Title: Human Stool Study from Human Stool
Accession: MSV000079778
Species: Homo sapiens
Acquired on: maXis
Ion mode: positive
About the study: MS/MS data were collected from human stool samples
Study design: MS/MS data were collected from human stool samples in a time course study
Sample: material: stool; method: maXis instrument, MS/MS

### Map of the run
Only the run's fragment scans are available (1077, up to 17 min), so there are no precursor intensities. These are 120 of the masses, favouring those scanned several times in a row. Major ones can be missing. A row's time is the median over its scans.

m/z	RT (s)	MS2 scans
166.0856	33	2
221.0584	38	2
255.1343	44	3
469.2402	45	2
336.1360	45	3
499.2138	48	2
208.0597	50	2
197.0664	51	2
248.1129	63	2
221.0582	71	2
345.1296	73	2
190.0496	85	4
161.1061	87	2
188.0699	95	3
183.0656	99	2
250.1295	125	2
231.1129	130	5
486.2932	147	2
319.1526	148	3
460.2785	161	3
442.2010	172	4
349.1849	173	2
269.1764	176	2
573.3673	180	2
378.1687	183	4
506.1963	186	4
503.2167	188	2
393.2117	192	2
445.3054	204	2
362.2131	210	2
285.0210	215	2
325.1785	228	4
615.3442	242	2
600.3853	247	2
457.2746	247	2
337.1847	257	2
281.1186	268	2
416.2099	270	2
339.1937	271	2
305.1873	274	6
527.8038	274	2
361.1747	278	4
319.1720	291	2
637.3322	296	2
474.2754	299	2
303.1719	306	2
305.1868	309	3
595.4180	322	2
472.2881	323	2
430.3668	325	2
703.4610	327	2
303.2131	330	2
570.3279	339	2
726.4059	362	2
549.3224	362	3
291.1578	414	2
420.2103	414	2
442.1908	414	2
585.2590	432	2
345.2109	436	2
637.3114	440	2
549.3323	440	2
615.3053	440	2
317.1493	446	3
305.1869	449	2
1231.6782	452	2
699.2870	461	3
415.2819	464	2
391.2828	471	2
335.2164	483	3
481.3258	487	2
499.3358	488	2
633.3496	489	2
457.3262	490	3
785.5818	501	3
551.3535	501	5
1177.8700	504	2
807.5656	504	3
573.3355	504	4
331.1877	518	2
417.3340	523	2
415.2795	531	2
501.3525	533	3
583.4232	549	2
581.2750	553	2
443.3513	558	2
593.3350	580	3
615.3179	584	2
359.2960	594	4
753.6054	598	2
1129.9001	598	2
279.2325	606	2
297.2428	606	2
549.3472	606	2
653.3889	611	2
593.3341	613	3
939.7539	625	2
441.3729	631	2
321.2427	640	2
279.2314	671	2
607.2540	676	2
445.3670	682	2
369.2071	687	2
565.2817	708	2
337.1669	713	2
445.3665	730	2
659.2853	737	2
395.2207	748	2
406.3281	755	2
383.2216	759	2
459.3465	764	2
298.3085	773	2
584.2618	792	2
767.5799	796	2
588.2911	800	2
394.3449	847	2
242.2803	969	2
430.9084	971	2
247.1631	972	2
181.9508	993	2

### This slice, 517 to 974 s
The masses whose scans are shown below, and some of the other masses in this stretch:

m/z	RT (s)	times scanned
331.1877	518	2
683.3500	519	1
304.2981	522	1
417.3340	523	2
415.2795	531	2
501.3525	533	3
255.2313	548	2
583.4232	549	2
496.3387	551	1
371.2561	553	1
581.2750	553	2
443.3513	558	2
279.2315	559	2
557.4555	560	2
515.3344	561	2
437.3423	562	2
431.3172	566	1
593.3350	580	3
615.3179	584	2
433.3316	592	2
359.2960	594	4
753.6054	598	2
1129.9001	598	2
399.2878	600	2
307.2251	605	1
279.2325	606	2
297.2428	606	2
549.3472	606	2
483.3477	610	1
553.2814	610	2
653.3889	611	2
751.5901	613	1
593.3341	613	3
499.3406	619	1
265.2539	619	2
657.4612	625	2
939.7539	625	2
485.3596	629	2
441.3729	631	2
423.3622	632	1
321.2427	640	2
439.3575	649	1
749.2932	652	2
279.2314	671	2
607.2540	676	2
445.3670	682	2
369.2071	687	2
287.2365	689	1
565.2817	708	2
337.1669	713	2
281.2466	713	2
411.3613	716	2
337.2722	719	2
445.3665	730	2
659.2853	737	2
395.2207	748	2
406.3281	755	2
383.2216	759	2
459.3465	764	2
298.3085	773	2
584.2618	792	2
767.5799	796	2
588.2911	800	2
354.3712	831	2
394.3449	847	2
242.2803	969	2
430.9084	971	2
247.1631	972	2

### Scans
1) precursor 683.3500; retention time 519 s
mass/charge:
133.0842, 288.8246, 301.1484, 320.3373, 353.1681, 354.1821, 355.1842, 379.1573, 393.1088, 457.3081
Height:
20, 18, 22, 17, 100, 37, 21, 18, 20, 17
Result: Ion formula probably C40H52NaO8+. Another ion of the same compound would help confirm this. Estimated probability 0.75.
Assigned peaks:
- 393.1088: C24H18NaO4+
- 379.1573: C23H23O5+
- 355.1842: C20H28NaO4+
- 353.1681: C20H26NaO4+

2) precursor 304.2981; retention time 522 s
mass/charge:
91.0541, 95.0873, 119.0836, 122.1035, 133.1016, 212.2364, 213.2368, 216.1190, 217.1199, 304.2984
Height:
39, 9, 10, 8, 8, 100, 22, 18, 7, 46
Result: [M]+ of C21H38N; a weak lead is Benzododecinium, CCCCCCCCCCCC[N+](C)(C)Cc1ccccc1 or something close to it. Estimated probability 0.58. Class: Benzene and substituted derivatives.
Assigned peaks:
- 304.2984: C21H38N+ precursor
- 212.2364: C14H30N+
- 133.1016: C10H13+
- 119.0836: C9H11+
- 91.0541: C7H7+

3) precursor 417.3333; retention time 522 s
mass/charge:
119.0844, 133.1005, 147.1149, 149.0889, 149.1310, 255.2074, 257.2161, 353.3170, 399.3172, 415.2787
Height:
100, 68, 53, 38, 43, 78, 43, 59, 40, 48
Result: Ion formula C27H45O3+; adduct and structure open. Estimated probability 0.92. Class: Steroids and steroid derivatives.
Assigned peaks:
- 353.3170: C26H41+
- 255.2074: C19H27+
- 149.1310: C11H17+
- 147.1149: C11H15+
- 133.1005: C10H13+
- 119.0844: C9H11+
Chance of each structure for C27H44O3 [M+H]+:
- Calcitriol, C=C1C(=CC=C2CCCC3(C)C2CCC3C(C)CCCC(C)(C)O)CC(O)CC1O (22%)
- not listed (78%)

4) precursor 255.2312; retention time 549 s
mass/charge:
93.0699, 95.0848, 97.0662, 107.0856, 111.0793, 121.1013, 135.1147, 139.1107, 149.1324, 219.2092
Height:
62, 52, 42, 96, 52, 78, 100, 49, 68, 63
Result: Ion formula C16H31O2+; adduct and structure open. Estimated probability 1.00. Class: Fatty Acyls.
Assigned peaks:
- 219.2092: C16H27+
- 139.1107: C9H15O+
- 135.1147: C10H15+
- 121.1013: C9H13+
- 111.0793: C7H11O+
- 107.0856: C8H11+
- 97.0662: C6H9O+
- 95.0848: C7H11+
- 93.0699: C7H9+

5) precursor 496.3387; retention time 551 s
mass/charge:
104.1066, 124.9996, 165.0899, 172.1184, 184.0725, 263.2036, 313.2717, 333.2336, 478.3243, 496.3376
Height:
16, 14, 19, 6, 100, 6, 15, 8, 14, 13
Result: Ion formula C24H51NO7P+; adduct and structure open. Estimated probability 1.00.
Assigned peaks:
- 496.3376: C24H51NO7P+ precursor
- 478.3243: C24H49NO6P+
- 313.2717: C19H37O3+
- 184.0725: C5H15NO4P+
- 165.0899: C10H13O2+
- 124.9996: C2H6O4P+
- 104.1066: C5H14NO+

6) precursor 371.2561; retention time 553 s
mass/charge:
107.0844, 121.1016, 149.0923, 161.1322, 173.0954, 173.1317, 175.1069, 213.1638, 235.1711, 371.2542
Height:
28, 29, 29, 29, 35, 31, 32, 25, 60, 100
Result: Ion formula probably C24H35O3+. Estimated probability 0.56.
Assigned peaks:
- 371.2542: C24H35O3+ precursor
- 235.1711: C15H23O2+
- 213.1638: C16H21+
- 173.1317: C13H17+
- 173.0954: C12H13O+
- 161.1322: C12H17+
- 121.1016: C9H13+
- 107.0844: C8H11+

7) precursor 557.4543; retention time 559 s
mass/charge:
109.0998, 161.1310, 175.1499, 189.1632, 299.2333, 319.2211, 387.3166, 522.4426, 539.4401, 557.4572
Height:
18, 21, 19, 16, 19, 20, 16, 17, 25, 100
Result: Ion formula probably C36H61O4+. Another ion of the same compound would help confirm this. Estimated probability 0.88.
Assigned peaks:
- 557.4572: C36H61O4+ precursor
- 539.4401: C36H59O3+
- 299.2333: C21H31O+
- 189.1632: C14H21+
- 161.1310: C12H17+
- 109.0998: C8H13+

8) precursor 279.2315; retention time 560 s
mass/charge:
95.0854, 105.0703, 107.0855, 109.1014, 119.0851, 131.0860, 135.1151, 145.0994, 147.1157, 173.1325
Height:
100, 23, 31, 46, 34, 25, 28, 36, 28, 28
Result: Ion formula C18H31O2+; adduct and structure open. Estimated probability 0.99.
Assigned peaks:
- 147.1157: C11H15+
- 145.0994: C11H13+
- 135.1151: C10H15+
- 131.0860: C10H11+
- 119.0851: C9H11+
- 109.1014: C8H13+
- 107.0855: C8H11+
- 105.0703: C8H9+
- 95.0854: C7H11+

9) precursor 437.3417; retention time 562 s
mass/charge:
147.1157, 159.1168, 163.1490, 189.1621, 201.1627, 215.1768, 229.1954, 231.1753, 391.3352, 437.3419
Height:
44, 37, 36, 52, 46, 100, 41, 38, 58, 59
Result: Ion formula C30H45O2+; adduct and structure open. Estimated probability 1.00. Class: Prenol lipids.
Assigned peaks:
- 437.3419: C30H45O2+ precursor
- 391.3352: C29H43+
- 231.1753: C16H23O+
- 229.1954: C17H25+
- 215.1768: C16H23+
- 201.1627: C15H21+
- 189.1621: C14H21+
- 163.1490: C12H19+
- 159.1168: C12H15+
- 147.1157: C11H15+

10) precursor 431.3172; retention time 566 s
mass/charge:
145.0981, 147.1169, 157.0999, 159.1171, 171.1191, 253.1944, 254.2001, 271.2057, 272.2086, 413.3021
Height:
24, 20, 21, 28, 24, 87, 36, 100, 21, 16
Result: Ion C27H43O4+, likely [M+H]+ of C27H42O4; structure open. Estimated probability 0.94. Class: Steroids and steroid derivatives.
Assigned peaks:
- 413.3021: C27H41O3+
- 271.2057: C19H27O+
- 253.1944: C19H25+
- 159.1171: C12H15+
- 157.0999: C12H13+
- 147.1169: C11H15+

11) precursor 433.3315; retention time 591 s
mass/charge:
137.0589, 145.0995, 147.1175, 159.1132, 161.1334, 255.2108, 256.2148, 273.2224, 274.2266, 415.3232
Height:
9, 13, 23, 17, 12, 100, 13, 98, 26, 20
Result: Ion C27H45O4+, likely [M+H]+ of C27H44O4; structure open. Estimated probability 0.94.
Assigned peaks:
- 415.3232: C27H43O3+
- 273.2224: C19H29O+
- 255.2108: C19H27+
- 161.1334: C12H17+
- 147.1175: C11H15+
- 145.0995: C11H13+
- 137.0589: C8H9O2+

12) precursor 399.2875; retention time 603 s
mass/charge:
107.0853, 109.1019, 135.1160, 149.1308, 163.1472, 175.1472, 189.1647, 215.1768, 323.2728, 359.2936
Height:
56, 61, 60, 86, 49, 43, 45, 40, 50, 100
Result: Likely Lithocholic acid, CC(CCC(=O)O)C1CCC2C3CCC4CC(O)CCC4(C)C3CCC12C or a close isomer (C24H40O3, [M+Na]+). Estimated probability 0.90.
Assigned peaks:
- 189.1647: C14H21+
- 109.1019: C8H13+
- 107.0853: C8H11+
Chance of each structure for C24H40O3 [M+Na]+:
- Lithocholic acid, CC(CCC(=O)O)C1CCC2C3CCC4CC(O)CCC4(C)C3CCC12C (50%)
- CC(CCC(=O)O)C1CCC2C3CCC4CCCCC4(C)C3C(O)CC12C (10%)
- 7alpha-Hydroxy-5beta-cholan-24-oic Acid, CC(CCC(=O)O)C1CCC2C3C(O)CC4CCCCC4(C)C3CCC12C (9%)
- CC(CCC(=O)O)C1CCC2C3CC(O)C4CCCCC4(C)C3CCC12C (4%)
- CC(CCC(=O)O)C1CCC2C3CCC4CC(O)CCC4C3CCCC12C (4%)
- not listed (23%)

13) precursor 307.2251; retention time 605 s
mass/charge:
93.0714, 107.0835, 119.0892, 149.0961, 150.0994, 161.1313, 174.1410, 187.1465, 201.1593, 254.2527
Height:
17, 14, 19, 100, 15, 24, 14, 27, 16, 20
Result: Ion formula probably C19H31O3+. Some main peaks are unassigned, so the spectrum may be mixed.

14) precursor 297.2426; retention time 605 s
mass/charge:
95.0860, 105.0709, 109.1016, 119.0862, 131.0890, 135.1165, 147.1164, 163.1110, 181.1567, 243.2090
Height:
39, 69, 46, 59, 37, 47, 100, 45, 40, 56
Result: Ion formula probably C18H33O3+. Another ion of the same compound would help confirm this. Estimated probability 0.82.
Assigned peaks:
- 243.2090: C18H27+
- 181.1567: C12H21O+
- 163.1110: C11H15O+
- 147.1164: C11H15+
- 135.1165: C10H15+
- 119.0862: C9H11+
- 109.1016: C8H13+
- 105.0709: C8H9+
- 95.0860: C7H11+

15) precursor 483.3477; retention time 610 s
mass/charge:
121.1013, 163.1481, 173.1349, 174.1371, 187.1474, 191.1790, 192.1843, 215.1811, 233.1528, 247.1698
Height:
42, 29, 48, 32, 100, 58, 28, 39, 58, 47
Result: Ion formula C31H47O4+; adduct and structure open. Estimated probability 1.00.
Assigned peaks:
- 247.1698: C16H23O2+
- 233.1528: C15H21O2+
- 215.1811: C16H23+
- 191.1790: C14H23+
- 187.1474: C14H19+
- 163.1481: C12H19+
- 121.1013: C9H13+

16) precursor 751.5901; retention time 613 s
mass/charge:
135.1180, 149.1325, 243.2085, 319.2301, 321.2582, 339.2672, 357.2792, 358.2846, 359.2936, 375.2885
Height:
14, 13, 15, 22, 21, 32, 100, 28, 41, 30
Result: Ion C48H79O6+, likely [M+H]+ of C48H78O6; structure open. A better scan would help confirm this. Estimated probability 0.76.
Assigned peaks:
- 375.2885: C24H39O3+
- 359.2936: C24H39O2+
- 357.2792: C24H37O2+
- 339.2672: C24H35O+
- 321.2582: C24H33+
- 243.2085: C18H27+
- 149.1325: C11H17+
- 135.1180: C10H15+
Chance of each structure for C48H78O6 [M+H]+:
- CC(CCC(=O)O)C1CCC2C3CCC4CC(OC(=O)CCC(C)C5CCC6C7CC(O)C8CC(O)CCC8(C)C7CCC56C)CCC4(C)C3CCC12C (9%)
- CC(CCC(=O)OC1CCC2(C)C(CCC3C2CC(O)C2(C)C(C(C)CCC(=O)O)CCC32)C1)C1CCC2C3CCC4CC(O)CCC4(C)C3CCC12C (6%)
- CC(CCC(=O)O)C1CCC2C3CCC4CC(OC(=O)CCC(C)C5CCC6C7CCC8CC(O)CCC8(C)C7CC(O)C56C)CCC4(C)C3CCC12C (5%)
- CC(CCC(=O)OC1CCC2(C)C(C1)CC(O)C1C2CCC2(C)C(C(C)CCC(=O)O)CCC12)C1CCC2C3CCC4CC(O)CCC4(C)C3CCC12C (in silico) (5%)
- CC(CCC(=O)O)C1CCC2C3CCC4CC(OC(=O)CCC(C)C5CCC6C7C(O)CC8CC(O)CCC8(C)C7CCC56C)CCC4(C)C3CCC12C (4%)
- not listed (71%)

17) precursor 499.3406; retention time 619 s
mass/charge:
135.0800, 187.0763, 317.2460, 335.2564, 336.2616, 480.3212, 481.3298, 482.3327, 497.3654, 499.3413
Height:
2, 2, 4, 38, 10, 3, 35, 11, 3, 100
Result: Ion C29H48NaO5+, likely [M+Na]+ of C29H48O5; structure open. Estimated probability 0.97. Class: Prenol lipids.
Assigned peaks:
- 499.3413: C29H48NaO5+ precursor
- 481.3298: C29H46NaO4+
- 187.0763: C12H11O2+
- 135.0800: C9H11O+
Chance of each structure for C29H48O5 [M+Na]+:
- CC1=C(C)C(=O)C(CCC(C)(O)CCCC(C)CCCC(C)CCCC(C)C(=O)O)=C(C)C1=O (20%)
- Cc1c(C)c2c(c(C)c1O)CCC(C)(CCCC(C)CCCC(C)(O)CCCC(C)C(=O)O)O2 (in silico) (14%)
- not listed (66%)

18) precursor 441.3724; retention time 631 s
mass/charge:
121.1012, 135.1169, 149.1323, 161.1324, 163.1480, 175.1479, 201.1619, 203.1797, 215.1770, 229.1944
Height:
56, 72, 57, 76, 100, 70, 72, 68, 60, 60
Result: Ion formula C30H49O2+; adduct and structure open. Estimated probability 1.00. Class: Prenol lipids.
Assigned peaks:
- 229.1944: C17H25+
- 215.1770: C16H23+
- 203.1797: C15H23+
- 201.1619: C15H21+
- 175.1479: C13H19+
- 163.1480: C12H19+
- 161.1324: C12H17+
- 149.1323: C11H17+
- 135.1169: C10H15+
- 121.1012: C9H13+

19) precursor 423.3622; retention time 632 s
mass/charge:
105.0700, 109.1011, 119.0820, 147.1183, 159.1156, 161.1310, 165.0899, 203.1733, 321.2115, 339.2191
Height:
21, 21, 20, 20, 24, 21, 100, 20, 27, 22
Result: Ion formula C30H47O+; adduct and structure open. Another ion of the same compound would help confirm this. Some main peaks are unassigned, so the spectrum may be mixed.

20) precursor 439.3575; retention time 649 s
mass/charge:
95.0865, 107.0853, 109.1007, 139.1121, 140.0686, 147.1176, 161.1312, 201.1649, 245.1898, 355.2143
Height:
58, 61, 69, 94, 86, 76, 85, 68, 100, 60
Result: Ion formula C30H47O2+; adduct and structure open. Estimated probability 0.98.
Assigned peaks:
- 245.1898: C17H25O+
- 201.1649: C15H21+
- 161.1312: C12H17+
- 147.1176: C11H15+
- 139.1121: C9H15O+
- 109.1007: C8H13+
- 107.0853: C8H11+
- 95.0865: C7H11+

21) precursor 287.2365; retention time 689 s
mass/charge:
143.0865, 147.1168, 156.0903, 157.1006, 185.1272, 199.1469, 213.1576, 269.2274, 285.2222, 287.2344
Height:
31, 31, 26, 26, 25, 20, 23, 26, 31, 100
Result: Ion formula C20H31O+; adduct and structure open. Estimated probability 0.99.
Assigned peaks:
- 287.2344: C20H31O+ precursor
- 269.2274: C20H29+
- 199.1469: C15H19+
- 157.1006: C12H13+
- 147.1168: C11H15+
- 143.0865: C11H11+

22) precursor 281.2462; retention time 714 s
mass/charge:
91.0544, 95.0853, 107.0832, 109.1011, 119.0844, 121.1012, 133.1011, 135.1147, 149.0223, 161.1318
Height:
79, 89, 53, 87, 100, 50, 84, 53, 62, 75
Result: Ion formula C18H33O2+; adduct and structure open. Estimated probability 1.00.
Assigned peaks:
- 135.1147: C10H15+
- 133.1011: C10H13+
- 121.1012: C9H13+
- 119.0844: C9H11+
- 109.1011: C8H13+
- 95.0853: C7H11+
- 91.0544: C7H7+

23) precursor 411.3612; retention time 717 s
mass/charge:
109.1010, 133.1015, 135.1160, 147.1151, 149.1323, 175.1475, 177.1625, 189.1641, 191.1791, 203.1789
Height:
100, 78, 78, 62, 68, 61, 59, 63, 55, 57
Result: Ion formula C29H47O+; adduct and structure open. Estimated probability 0.98.
Assigned peaks:
- 203.1789: C15H23+
- 191.1791: C14H23+
- 189.1641: C14H21+
- 177.1625: C13H21+
- 175.1475: C13H19+
- 149.1323: C11H17+
- 147.1151: C11H15+
- 135.1160: C10H15+
- 133.1015: C10H13+
- 109.1010: C8H13+
Chance of each structure:
- CC(C)=CCCC(C)(O)C1CCC2C1C(O)CC1C2(C)CCC2C(C)(C)C(O)CCC21C as [M+H-2H2O]+ (10%)
- CC(C)=CCCC(O)C1CCC2(C)C1C(O)CC1C3(C)CCC(O)C(C)(C)C3CCC12C as [M+H-2H2O]+ (4%)
- CC1(C)CCC2CCC3(C)C(=CCC4C5(C)CCC(=O)C(C)(C)C5CCC43C)C2C1 as [M+H]+ (4%)
- not listed (82%)

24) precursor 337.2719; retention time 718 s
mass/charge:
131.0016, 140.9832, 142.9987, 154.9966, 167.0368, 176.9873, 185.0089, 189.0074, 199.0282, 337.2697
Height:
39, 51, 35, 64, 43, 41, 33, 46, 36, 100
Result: Ion formula probably C19H38NaO3+. Another ion of the same compound would help confirm this. Some main peaks are unassigned, so the spectrum may be mixed.

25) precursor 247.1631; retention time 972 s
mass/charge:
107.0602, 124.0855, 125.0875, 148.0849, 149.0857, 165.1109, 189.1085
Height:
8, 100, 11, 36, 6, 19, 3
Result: Ion formula probably C12H19N6+. Estimated probability 0.74.
Assigned peaks:
- 148.0849: C8H10N3+
- 124.0855: C6H10N3+
- 107.0602: C6H7N2+

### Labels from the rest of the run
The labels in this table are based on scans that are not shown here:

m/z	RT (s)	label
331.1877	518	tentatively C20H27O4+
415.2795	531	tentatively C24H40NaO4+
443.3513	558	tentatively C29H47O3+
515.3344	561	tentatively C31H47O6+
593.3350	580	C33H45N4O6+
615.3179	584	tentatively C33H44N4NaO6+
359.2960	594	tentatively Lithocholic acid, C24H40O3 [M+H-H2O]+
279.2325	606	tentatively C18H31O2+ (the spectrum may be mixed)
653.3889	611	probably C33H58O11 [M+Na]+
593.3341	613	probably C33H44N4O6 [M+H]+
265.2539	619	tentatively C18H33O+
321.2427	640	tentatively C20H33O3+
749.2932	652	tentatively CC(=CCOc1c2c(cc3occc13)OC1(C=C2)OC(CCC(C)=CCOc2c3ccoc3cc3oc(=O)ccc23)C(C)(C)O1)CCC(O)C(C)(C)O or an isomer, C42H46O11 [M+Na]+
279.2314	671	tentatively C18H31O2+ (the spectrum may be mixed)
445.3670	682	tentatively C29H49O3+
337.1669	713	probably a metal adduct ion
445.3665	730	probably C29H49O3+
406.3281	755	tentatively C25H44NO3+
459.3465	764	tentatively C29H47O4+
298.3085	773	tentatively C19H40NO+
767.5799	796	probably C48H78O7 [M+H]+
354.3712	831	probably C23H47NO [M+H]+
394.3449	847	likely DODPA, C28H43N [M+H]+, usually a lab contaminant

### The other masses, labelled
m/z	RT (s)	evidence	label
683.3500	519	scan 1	tentatively C40H52NaO8+
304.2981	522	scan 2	tentatively Benzododecinium or an isomer, C21H38N [M]+, usually a lab contaminant
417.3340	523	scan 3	C27H45O3+
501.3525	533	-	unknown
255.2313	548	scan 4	C16H31O2+
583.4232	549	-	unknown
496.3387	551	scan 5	C24H51NO7P+
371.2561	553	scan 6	tentatively C24H35O3+
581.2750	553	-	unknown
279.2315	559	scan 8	C18H31O2+
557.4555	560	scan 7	tentatively C36H61O4+
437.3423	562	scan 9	C30H45O2+
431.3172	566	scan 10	probably C27H42O4 [M+H]+
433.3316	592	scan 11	probably C27H44O4 [M+H]+
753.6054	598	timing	probably [2M+H]+ of the molecule that gives 399.2878 (likely Lithocholic acid or an isomer)
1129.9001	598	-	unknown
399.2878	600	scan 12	likely Lithocholic acid or an isomer, C24H40O3 [M+Na]+
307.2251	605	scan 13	tentatively C19H31O3+ (the spectrum may be mixed)
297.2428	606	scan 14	tentatively C18H33O3+
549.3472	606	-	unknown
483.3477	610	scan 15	C31H47O4+
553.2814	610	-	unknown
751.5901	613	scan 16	probably C48H78O6 [M+H]+
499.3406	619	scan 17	probably C29H48O5 [M+Na]+
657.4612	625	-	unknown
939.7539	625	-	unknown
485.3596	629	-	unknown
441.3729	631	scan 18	C30H49O2+
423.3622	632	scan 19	probably C30H47O+ (the spectrum may be mixed)
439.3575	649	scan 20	C30H47O2+
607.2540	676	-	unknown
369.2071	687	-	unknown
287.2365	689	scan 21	C20H31O+
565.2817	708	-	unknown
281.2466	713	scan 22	C18H33O2+
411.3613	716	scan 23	C29H47O+
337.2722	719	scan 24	tentatively C19H38NaO3+ (the spectrum may be mixed)
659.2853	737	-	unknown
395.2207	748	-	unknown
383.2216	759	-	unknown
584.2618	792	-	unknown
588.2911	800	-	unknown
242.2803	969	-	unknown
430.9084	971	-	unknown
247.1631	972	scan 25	tentatively C12H19N6+

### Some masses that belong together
- At 600 s, 2 masses probably come from one molecule, likely Lithocholic acid or an isomer (C24H40O3): 399.2878 [M+Na]+ and 753.6054 [2M+H]+.